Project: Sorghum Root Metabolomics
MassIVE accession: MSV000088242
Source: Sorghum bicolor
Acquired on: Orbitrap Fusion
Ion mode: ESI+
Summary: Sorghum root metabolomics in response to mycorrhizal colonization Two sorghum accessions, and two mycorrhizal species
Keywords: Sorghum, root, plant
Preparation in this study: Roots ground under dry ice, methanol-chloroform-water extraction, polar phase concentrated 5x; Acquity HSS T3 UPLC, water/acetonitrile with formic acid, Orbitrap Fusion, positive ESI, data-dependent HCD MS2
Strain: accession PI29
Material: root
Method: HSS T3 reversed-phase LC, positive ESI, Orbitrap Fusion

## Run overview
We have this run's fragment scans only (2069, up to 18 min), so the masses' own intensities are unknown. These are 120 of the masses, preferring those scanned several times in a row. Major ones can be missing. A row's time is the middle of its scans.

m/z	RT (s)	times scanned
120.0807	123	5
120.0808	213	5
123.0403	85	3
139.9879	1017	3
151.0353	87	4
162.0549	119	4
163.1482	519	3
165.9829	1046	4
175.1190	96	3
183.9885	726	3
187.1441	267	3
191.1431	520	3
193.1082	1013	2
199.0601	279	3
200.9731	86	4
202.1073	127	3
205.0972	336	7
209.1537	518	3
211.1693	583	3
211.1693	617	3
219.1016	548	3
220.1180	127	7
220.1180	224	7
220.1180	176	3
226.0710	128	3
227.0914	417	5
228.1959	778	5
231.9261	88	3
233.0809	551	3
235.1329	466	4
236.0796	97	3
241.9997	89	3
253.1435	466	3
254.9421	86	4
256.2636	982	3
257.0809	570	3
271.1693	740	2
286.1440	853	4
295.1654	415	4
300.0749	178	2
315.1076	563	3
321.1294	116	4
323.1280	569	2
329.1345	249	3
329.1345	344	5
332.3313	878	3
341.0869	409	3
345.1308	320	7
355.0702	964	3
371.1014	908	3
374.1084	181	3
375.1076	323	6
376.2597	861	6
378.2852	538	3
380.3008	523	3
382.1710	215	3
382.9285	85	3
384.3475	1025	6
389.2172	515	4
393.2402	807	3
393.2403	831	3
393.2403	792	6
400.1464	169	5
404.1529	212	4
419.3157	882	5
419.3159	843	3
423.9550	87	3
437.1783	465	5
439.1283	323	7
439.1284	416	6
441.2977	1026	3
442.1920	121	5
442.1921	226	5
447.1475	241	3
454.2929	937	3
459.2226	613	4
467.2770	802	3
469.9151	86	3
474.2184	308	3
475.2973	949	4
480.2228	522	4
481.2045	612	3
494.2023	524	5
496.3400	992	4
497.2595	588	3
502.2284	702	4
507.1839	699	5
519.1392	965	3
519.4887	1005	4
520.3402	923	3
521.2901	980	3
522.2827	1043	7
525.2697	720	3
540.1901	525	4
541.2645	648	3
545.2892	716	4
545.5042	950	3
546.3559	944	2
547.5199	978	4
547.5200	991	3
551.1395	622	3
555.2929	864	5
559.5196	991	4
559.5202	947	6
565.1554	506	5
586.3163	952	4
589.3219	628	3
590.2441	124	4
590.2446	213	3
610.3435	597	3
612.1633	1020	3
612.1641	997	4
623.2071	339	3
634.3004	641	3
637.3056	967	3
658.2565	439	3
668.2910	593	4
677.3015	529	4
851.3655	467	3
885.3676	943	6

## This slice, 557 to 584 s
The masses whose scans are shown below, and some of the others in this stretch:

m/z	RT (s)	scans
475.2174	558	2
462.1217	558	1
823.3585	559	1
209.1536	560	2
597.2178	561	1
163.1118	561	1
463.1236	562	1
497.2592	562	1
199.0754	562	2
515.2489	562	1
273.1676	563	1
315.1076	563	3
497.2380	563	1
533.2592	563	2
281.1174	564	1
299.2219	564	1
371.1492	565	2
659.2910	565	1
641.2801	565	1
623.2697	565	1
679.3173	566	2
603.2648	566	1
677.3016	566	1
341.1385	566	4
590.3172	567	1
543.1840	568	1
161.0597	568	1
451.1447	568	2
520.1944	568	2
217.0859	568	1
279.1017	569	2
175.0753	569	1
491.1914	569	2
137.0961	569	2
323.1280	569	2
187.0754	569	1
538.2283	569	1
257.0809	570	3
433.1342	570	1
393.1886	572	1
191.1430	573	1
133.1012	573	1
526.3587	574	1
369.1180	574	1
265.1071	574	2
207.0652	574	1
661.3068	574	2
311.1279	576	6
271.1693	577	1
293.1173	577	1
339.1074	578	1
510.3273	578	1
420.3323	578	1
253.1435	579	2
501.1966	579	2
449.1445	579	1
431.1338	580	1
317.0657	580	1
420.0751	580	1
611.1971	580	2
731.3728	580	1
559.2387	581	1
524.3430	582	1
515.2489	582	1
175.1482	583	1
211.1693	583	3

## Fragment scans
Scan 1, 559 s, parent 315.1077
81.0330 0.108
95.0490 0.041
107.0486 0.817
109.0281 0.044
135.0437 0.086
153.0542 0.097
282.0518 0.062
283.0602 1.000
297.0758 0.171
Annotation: Composition C14H19O8+; not identified further. Much of the strong signal is not assigned to this ion.

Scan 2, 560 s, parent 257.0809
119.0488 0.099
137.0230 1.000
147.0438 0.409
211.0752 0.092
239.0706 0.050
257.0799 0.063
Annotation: isoliquiritigenin, C15H12O4, [M+H]+, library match (level 2). SMILES O=C(C=Cc1ccc(O)cc1)c1ccc(O)cc1O Ambiguous: Liquiritigenin (O=C1CC(c2ccc(O)cc2)Oc2cc(O)ccc21) fits too.
Fragment ions: 257.0799 C15H13O4+ (precursor); 239.0706 C15H11O3+; 211.0752 C14H11O2+; 147.0438 C9H7O2+; 137.0230 C7H5O3+; 119.0488 C8H7O+

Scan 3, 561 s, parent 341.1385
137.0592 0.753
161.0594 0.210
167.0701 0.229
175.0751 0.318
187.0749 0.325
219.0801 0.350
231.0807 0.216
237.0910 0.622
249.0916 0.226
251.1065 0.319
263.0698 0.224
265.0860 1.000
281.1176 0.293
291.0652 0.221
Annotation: Composition C20H21O5+; not identified further. Estimated probability 1.00.
Fragment ions: 265.0860 C17H13O3+; 263.0698 C17H11O3+; 251.1065 C17H15O2+; 237.0910 C16H13O2+; 231.0807 C17H11O+; 219.0801 C16H11O+; 187.0749 C12H11O2+; 175.0751 C11H11O2+; 167.0701 C9H11O3+; 161.0594 C10H9O2+; 137.0592 C8H9O2+

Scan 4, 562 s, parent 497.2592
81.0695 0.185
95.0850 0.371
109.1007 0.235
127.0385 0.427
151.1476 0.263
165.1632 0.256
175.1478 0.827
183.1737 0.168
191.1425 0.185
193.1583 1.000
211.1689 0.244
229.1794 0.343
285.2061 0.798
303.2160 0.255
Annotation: Ion C22H41O12+, likely [M+H]+ of C22H40O12; structure open. Estimated probability 0.77.
Fragment ions: 303.2160 C16H31O5+; 285.2061 C16H29O4+; 229.1794 C13H25O3+; 211.1689 C13H23O2+; 193.1583 C13H21O+; 191.1425 C13H19O+; 183.1737 C12H23O+; 175.1478 C13H19+; 165.1632 C12H21+; 151.1476 C11H19+; 127.0385 C6H7O3+; 109.1007 C8H13+; 95.0850 C7H11+; 81.0695 C6H9+

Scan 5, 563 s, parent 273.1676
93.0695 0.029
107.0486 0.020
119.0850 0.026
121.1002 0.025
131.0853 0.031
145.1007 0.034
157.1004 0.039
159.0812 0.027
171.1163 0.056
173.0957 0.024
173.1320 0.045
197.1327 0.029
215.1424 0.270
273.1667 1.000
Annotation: Low-mass fragments fit 173.1320 C13H17+, 171.1163 C13H15+, 157.1004 C12H13+, 145.1007 C11H13+, 131.0853 C10H11+, 119.0850 C9H11+, 93.0695 C7H9+. Formula: undetermined. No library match.

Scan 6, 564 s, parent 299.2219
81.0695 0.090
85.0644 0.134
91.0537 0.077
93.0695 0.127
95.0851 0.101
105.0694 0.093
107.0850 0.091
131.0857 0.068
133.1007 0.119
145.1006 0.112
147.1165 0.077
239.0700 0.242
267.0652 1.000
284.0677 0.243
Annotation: Ion formula probably C17H31O4+. The call may need more than this one scan. Much of the strong signal is not assigned to this ion.

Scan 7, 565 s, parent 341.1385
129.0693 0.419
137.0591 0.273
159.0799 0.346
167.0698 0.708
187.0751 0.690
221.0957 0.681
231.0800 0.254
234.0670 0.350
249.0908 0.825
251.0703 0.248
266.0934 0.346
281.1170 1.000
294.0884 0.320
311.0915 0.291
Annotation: Composition C20H21O5+; not identified further. Estimated probability 1.00.
Fragment ions: 311.0915 C18H15O5+; 294.0884 C18H14O4+•; 281.1170 C18H17O3+; 266.0934 C17H14O3+•; 251.0703 C16H11O3+; 249.0908 C17H13O2+; 234.0670 C16H10O2+•; 231.0800 C17H11O+; 221.0957 C16H13O+; 187.0751 C12H11O2+; 167.0698 C9H11O3+; 159.0799 C11H11O+; 137.0591 C8H9O2+; 129.0693 C10H9+

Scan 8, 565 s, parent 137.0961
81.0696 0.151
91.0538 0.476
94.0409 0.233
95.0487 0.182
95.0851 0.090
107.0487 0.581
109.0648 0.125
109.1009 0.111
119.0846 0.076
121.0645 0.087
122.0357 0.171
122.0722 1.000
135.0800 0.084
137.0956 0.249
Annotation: Composition C9H13O+; not identified further. May be an in-source fragment. Estimated probability 1.00.
Fragment ions: 137.0956 C9H13O+ (precursor); 122.0722 C8H10O+•; 121.0645 C8H9O+; 119.0846 C9H11+; 109.1009 C8H13+; 109.0648 C7H9O+; 107.0487 C7H7O+; 95.0851 C7H11+; 95.0487 C6H7O+; 94.0409 C6H6O+•; 91.0538 C7H7+; 81.0696 C6H9+

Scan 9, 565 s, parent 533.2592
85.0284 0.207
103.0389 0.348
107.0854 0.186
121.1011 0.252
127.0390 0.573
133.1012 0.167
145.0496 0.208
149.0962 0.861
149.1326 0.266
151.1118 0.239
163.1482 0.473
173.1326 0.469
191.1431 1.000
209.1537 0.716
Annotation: Composition C25H41O12+; not identified further. Estimated probability 1.00.
Fragment ions: 209.1537 C13H21O2+; 191.1431 C13H19O+; 173.1326 C13H17+; 163.1482 C12H19+; 151.1118 C10H15O+; 149.1326 C11H17+; 149.0962 C10H13O+; 145.0496 C6H9O4+; 133.1012 C10H13+; 127.0390 C6H7O3+; 121.1011 C9H13+; 107.0854 C8H11+; 103.0389 C4H7O3+; 85.0284 C4H5O2+

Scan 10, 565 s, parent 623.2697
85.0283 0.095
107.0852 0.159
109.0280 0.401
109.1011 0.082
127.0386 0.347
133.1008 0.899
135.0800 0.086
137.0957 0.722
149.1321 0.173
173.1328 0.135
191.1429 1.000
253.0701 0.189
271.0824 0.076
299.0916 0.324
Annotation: Ion formula probably C31H43O13+. Estimated probability 0.51.
Fragment ions: 253.0701 C12H13O6+; 191.1429 C13H19O+; 173.1328 C13H17+; 149.1321 C11H17+; 137.0957 C9H13O+; 135.0800 C9H11O+; 133.1008 C10H13+; 127.0386 C6H7O3+; 109.1011 C8H13+; 109.0280 C6H5O2+; 107.0852 C8H11+; 85.0283 C4H5O2+

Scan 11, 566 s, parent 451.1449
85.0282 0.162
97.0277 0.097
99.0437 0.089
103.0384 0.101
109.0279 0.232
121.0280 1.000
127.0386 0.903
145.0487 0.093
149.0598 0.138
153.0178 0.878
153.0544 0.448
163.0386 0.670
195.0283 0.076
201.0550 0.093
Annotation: Ion C18H27O13+, likely [M+H]+ of C18H26O13; structure open. This scan alone may not settle the call. Estimated probability 0.82.
Fragment ions: 201.0550 C12H9O3+; 195.0283 C9H7O5+; 163.0386 C9H7O3+; 153.0544 C8H9O3+; 153.0178 C7H5O4+; 149.0598 C9H9O2+; 145.0487 C6H9O4+; 127.0386 C6H7O3+; 121.0280 C7H5O2+; 109.0279 C6H5O2+; 103.0384 C4H7O3+; 99.0437 C5H7O2+; 97.0277 C5H5O2+; 85.0282 C4H5O2+

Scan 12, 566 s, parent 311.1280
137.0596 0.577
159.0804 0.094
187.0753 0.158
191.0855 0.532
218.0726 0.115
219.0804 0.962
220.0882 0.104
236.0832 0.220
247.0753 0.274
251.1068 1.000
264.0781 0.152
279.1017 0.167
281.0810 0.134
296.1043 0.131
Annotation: Composition C19H19O4+; not identified further. Estimated probability 1.00.
Fragment ions: 296.1043 C18H16O4+•; 281.0810 C17H13O4+; 279.1017 C18H15O3+; 264.0781 C17H12O3+•; 251.1068 C17H15O2+; 247.0753 C17H11O2+; 236.0832 C16H12O2+•; 220.0882 C16H12O+•; 219.0804 C16H11O+; 218.0726 C16H10O+•; 191.0855 C15H11+; 187.0753 C12H11O2+; 159.0804 C11H11O+; 137.0596 C8H9O2+

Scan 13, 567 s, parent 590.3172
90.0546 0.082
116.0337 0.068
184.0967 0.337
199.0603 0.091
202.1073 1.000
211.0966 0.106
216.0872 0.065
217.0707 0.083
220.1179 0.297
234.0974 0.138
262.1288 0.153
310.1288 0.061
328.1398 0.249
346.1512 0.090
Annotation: Low-mass fragments fit 116.0337 C4H6NO3+, 90.0546 C3H8NO2+. Formula: undetermined. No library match.

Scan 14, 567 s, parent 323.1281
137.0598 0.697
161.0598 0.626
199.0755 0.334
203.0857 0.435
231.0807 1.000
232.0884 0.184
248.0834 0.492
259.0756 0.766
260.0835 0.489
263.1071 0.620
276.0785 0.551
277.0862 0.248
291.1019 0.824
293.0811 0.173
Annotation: Composition C20H19O4+; not identified further.

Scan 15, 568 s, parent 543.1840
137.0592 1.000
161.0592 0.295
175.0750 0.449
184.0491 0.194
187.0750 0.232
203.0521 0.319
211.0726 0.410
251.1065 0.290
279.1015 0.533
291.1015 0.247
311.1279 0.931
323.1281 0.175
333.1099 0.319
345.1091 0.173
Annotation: Tentatively COc1cc(C2Oc3c(OC)cc(C=CCOC4OC(CO)C(O)C(O)C4O)cc3C2CO)ccc1O or a related isomer (C26H32O11, [M+Na]+). Estimated probability 0.52.
Chance of each structure for C26H32O11 [M+Na]+: COc1cc(C2Oc3c(OC)cc(C=CCOC4OC(CO)C(O)C(O)C4O)cc3C2CO)ccc1O: 35%; Dehydrodiconiferyl alcohol 4-O-beta-D-glucopyranoside, COc1cc(C2Oc3c(OC)cc(C=CCO)cc3C2CO)ccc1OC1OC(CO)C(O)C(O)C1O: 8%; other: 57%
Fragment ions: 345.1091 C20H18NaO4+; 311.1279 C19H19O4+; 291.1015 C19H15O3+; 279.1015 C18H15O3+; 251.1065 C17H15O2+; 211.0726 C12H12NaO2+; 203.0521 C6H12NaO6+; 187.0750 C12H11O2+; 184.0491 C10H9NaO2+•; 175.0750 C11H11O2+; 161.0592 C10H9O2+; 137.0592 C8H9O2+

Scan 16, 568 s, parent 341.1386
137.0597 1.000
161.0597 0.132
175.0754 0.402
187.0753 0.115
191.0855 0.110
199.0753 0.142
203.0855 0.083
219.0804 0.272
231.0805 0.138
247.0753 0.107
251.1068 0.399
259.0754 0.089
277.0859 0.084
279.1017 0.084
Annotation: Composition C20H21O5+; not identified further. Estimated probability 1.00.
Chance of each structure for C20H22O6 [M+H-H2O]+: Dehydrodiconiferyl alcohol, COc1cc(C2Oc3c(OC)cc(C=CCO)cc3C2CO)ccc1O: 10%; COc1cc(C2Oc3cc(C=CCO)cc(OC)c3C2CO)ccc1O: 3%; other: 87%
Fragment ions: 279.1017 C18H15O3+; 277.0859 C18H13O3+; 259.0754 C18H11O2+; 251.1068 C17H15O2+; 247.0753 C17H11O2+; 231.0805 C17H11O+; 219.0804 C16H11O+; 203.0855 C16H11+; 199.0753 C13H11O2+; 191.0855 C15H11+; 187.0753 C12H11O2+; 175.0754 C11H11O2+; 161.0597 C10H9O2+; 137.0597 C8H9O2+

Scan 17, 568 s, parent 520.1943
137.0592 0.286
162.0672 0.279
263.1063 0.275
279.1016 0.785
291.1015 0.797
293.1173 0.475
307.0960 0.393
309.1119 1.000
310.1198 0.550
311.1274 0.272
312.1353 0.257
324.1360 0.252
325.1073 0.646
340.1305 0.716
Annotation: Losses from the precursor: C6H12O6 to 340.1305. Low-mass fragments fit 137.0592 C8H9O2+. Tentative formulas, best first: C22H35NO11P+ 0.39; C27H31NNaO8+ 0.33. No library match.

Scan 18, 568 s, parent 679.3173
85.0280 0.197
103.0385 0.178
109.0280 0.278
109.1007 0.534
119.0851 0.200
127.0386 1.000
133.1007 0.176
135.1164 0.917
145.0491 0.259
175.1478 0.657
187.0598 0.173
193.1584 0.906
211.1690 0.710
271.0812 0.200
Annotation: Ion C31H51O16+, likely [M+H]+ of C31H50O16; structure open. Estimated probability 0.89.
Fragment ions: 271.0812 C12H15O7+; 211.1690 C13H23O2+; 193.1584 C13H21O+; 187.0598 C8H11O5+; 175.1478 C13H19+; 145.0491 C6H9O4+; 135.1164 C10H15+; 133.1007 C10H13+; 127.0386 C6H7O3+; 119.0851 C9H11+; 109.1007 C8H13+; 109.0280 C6H5O2+; 103.0385 C4H7O3+; 85.0280 C4H5O2+

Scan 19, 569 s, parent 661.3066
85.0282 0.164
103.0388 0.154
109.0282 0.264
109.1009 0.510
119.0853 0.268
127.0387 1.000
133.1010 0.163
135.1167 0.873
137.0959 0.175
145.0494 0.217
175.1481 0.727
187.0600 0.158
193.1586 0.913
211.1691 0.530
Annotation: Ion C31H49O15+, likely [M+H]+ of C31H48O15; structure open. Estimated probability 0.81.
Fragment ions: 211.1691 C13H23O2+; 193.1586 C13H21O+; 187.0600 C8H11O5+; 175.1481 C13H19+; 145.0494 C6H9O4+; 137.0959 C9H13O+; 135.1167 C10H15+; 133.1010 C10H13+; 127.0387 C6H7O3+; 119.0853 C9H11+; 109.1009 C8H13+; 109.0282 C6H5O2+; 103.0388 C4H7O3+; 85.0282 C4H5O2+

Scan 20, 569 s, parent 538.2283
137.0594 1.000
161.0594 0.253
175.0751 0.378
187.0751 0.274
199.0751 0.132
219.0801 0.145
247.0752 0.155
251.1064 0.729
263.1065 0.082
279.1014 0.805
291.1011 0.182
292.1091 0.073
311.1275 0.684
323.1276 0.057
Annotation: Comes out with scan 15, and the two masses fit one molecule, C26H32O11, as [M+Na]+ there and [M+NH4]+ here. From this scan alone: C26H32O11, [M+NH4]+: Dehydrodiconiferyl alcohol 4-O-beta-D-glucopyranoside or an isomer (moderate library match). COc1cc(C2Oc3c(OC)cc(C=CCO)cc3C2CO)ccc1OC1OC(CO)C(O)C(O)C1O.
Fragment ions: 311.1275 C19H19O4+; 291.1011 C19H15O3+; 279.1014 C18H15O3+; 251.1064 C17H15O2+; 247.0752 C17H11O2+; 219.0801 C16H11O+; 199.0751 C13H11O2+; 187.0751 C12H11O2+; 175.0751 C11H11O2+; 161.0594 C10H9O2+; 137.0594 C8H9O2+

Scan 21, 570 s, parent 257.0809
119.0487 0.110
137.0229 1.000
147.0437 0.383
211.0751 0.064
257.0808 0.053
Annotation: [M+H]+ of C15H12O4; probably isoliquiritigenin, O=C(C=Cc1ccc(O)cc1)c1ccc(O)cc1O or a near isomer. Estimated probability 0.87. Likely class: Linear 1,3-diarylpropanoids.
Chance of each structure for C15H12O4 [M+H]+: isoliquiritigenin, O=C(C=Cc1ccc(O)cc1)c1ccc(O)cc1O: 30%; Liquiritigenin, O=C1CC(c2ccc(O)cc2)Oc2cc(O)ccc21: 12%; other: 58%
Fragment ions: 257.0808 C15H13O4+ (precursor); 211.0751 C14H11O2+; 147.0437 C9H7O2+; 137.0229 C7H5O3+; 119.0487 C8H7O+

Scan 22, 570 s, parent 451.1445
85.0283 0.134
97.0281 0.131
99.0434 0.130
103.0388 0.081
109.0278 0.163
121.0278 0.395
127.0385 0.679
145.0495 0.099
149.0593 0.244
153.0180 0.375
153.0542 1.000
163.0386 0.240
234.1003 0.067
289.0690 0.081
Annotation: Composition C18H27O13+; not identified further. Estimated probability 0.98.
Fragment ions: 289.0690 C15H13O6+; 163.0386 C9H7O3+; 153.0542 C8H9O3+; 153.0180 C7H5O4+; 149.0593 C9H9O2+; 145.0495 C6H9O4+; 127.0385 C6H7O3+; 121.0278 C7H5O2+; 109.0278 C6H5O2+; 103.0388 C4H7O3+; 99.0434 C5H7O2+; 97.0281 C5H5O2+; 85.0283 C4H5O2+

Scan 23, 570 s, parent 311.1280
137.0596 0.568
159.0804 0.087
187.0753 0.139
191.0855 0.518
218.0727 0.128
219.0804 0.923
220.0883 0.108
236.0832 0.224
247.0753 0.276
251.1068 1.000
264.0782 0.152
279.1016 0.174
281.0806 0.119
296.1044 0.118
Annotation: Composition C19H19O4+; not identified further. Estimated probability 1.00.
Fragment ions: 296.1044 C18H16O4+•; 281.0806 C17H13O4+; 279.1016 C18H15O3+; 264.0782 C17H12O3+•; 251.1068 C17H15O2+; 247.0753 C17H11O2+; 236.0832 C16H12O2+•; 220.0883 C16H12O+•; 219.0804 C16H11O+; 218.0727 C16H10O+•; 191.0855 C15H11+; 187.0753 C12H11O2+; 159.0804 C11H11O+; 137.0596 C8H9O2+

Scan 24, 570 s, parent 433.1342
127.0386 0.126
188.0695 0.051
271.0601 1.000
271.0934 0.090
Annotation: Tentatively Licoagroside B, Cc1occc(=O)c1OC1OC(COC(=O)CC(C)(O)CC(=O)O)C(O)C(O)C1O or a related isomer (C18H24O12, [M+H]+). This scan alone may not settle the call. Estimated probability 0.69.
Chance of each structure for C18H24O12 [M+H]+: Licoagroside B, Cc1occc(=O)c1OC1OC(COC(=O)CC(C)(O)CC(=O)O)C(O)C(O)C1O: 33%; other: 67%
Fragment ions: 271.0601 C15H11O5+; 127.0386 C6H7O3+

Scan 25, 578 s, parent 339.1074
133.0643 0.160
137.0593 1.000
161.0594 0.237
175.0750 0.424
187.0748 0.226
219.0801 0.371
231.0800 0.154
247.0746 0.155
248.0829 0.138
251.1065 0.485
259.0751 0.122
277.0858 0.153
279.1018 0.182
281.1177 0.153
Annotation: Low-mass fragments fit 137.0593 C8H9O2+. Formula: undetermined. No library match.

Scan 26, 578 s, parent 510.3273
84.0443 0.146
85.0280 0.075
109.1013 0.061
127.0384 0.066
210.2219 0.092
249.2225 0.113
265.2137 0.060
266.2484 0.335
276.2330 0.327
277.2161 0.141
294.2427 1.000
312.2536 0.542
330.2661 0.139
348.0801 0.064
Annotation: Ion C24H48NO10+, likely [M+H]+ of C24H47NO10; structure open.

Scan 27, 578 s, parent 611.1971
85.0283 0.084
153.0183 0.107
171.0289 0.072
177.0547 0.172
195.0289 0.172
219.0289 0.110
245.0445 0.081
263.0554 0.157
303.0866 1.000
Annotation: Tentatively Hesperidin, COc1ccc(C2CC(=O)c3c(O)cc(OC4OC(COC5OC(C)C(O)C(O)C5O)C(O)C(O)C4O)cc3O2)cc1O or a related isomer (C28H34O15, [M+H]+).

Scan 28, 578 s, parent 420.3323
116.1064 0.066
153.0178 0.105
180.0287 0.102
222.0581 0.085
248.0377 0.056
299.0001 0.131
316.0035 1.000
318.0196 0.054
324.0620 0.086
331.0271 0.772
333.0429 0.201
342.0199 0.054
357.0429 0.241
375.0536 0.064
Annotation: Composition C22H46NO6+; not identified further. This scan alone may not settle the call. Much of the strong signal is not assigned to this ion.

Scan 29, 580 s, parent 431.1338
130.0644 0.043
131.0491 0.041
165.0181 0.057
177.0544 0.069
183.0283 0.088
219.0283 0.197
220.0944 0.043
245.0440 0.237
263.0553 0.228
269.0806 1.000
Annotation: Tentatively Ononin, COc1ccc(-c2coc3cc(OC4OC(CO)C(O)C(O)C4O)ccc3c2=O)cc1 or a related isomer (C22H22O9, [M+H]+). Estimated probability 0.65.
Chance of each structure for C22H22O9 [M+H]+: Ononin, COc1ccc(-c2coc3cc(OC4OC(CO)C(O)C(O)C4O)ccc3c2=O)cc1: 17%; other: 83%
Fragment ions: 269.0806 C16H13O4+; 245.0440 C13H9O5+; 219.0283 C11H7O5+; 183.0283 C8H7O5+; 177.0544 C10H9O3+; 165.0181 C8H5O4+; 131.0491 C9H7O+

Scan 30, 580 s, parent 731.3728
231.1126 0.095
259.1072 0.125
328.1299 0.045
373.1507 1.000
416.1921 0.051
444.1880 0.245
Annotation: Ion C34H51N8O10+, likely [M+H]+ of C34H50N8O10; structure open. Estimated probability 0.75.
Chance of each structure for C34H50N8O10 [M+H]+: CC(NC(=O)C(C)NC(=O)C(CC(N)=O)NC(=O)C(Cc1ccccc1)NC(=O)C1CCC(=O)N1)C(=O)NC(C(=O)NC(C(=O)O)C(C)C)C(C)C (in silico): 11%; other: 89%
Fragment ions: 444.1880 C23H28N2O7+•; 416.1921 C20H26N5O5+; 328.1299 C18H14N7+; 259.1072 C14H15N2O3+; 231.1126 C13H15N2O2+

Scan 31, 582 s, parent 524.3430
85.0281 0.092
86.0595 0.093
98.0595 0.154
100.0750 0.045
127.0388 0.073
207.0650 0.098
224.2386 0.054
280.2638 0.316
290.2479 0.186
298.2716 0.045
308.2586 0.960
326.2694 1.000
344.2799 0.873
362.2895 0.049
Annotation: Ion C25H50NO10+, likely [M+H]+ of C25H49NO10; structure open.

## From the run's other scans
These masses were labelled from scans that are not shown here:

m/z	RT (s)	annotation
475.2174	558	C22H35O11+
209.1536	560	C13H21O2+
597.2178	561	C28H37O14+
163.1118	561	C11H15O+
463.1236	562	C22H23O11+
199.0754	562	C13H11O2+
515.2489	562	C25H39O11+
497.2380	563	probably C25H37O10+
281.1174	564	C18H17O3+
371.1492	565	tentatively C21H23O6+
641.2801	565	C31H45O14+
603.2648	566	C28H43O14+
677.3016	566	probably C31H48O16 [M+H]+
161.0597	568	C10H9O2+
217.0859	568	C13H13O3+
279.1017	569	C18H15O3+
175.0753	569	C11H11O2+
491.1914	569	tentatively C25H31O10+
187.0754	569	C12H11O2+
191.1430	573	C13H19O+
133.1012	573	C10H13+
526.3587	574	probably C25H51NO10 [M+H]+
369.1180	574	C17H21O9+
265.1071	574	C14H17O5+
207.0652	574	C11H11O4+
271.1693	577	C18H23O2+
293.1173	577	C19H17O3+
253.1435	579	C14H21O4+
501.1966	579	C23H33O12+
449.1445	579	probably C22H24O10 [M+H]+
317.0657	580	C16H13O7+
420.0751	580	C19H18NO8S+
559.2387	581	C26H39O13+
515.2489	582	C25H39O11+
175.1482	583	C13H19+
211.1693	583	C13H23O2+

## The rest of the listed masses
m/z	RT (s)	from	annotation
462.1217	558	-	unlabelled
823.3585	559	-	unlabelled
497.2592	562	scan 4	probably C22H40O12 [M+H]+
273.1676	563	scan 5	unlabelled
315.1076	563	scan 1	probably C14H19O8+ (the spectrum may be mixed)
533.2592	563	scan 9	C25H41O12+
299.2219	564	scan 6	tentatively C17H31O4+ (the spectrum may be mixed)
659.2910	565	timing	probably [M+H-H2O]+ of the molecule that gives 677.3016 (C31H48O16)
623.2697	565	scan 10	tentatively C31H43O13+
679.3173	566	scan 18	probably C31H50O16 [M+H]+
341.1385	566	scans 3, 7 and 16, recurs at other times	C20H21O5+ (perhaps background, or a peak's tail)
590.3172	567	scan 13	unlabelled
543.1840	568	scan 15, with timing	tentatively COc1cc(C2Oc3c(OC)cc(C=CCOC4OC(CO)C(O)C(O)C4O)cc3C2CO)ccc1O or an isomer, C26H32O11 [M+Na]+, though it may just be [M+Na]+ of the molecule that gives 538.2283 (C26H32O11)
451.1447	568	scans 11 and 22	probably C18H26O13 [M+H]+
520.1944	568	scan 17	unlabelled
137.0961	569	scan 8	C9H13O+
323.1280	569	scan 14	probably C20H19O4+
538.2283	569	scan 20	tentatively Dehydrodiconiferyl alcohol 4-O-beta-D-glucopyranoside or an isomer, C26H32O11 [M+NH4]+
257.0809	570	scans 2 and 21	putatively isoliquiritigenin or an isomer, C15H12O4 [M+H]+
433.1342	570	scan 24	tentatively Licoagroside B or an isomer, C18H24O12 [M+H]+
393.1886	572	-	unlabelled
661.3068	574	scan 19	probably C31H48O15 [M+H]+
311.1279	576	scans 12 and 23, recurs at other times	C19H19O4+ (perhaps background, or a peak's tail)
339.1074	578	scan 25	unlabelled
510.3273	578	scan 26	probably C24H47NO10 [M+H]+
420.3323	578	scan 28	probably C22H46NO6+ (the spectrum may be mixed)
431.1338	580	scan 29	tentatively Ononin or an isomer, C22H22O9 [M+H]+
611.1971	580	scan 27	tentatively Hesperidin or an isomer, C28H34O15 [M+H]+
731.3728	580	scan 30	probably C34H50N8O10 [M+H]+
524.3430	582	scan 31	probably C25H49NO10 [M+H]+

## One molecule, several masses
- At 566 s, 2 masses probably come from one molecule, C31H48O16: 677.3016 [M+H]+ and 659.2910 [M+H-H2O]+.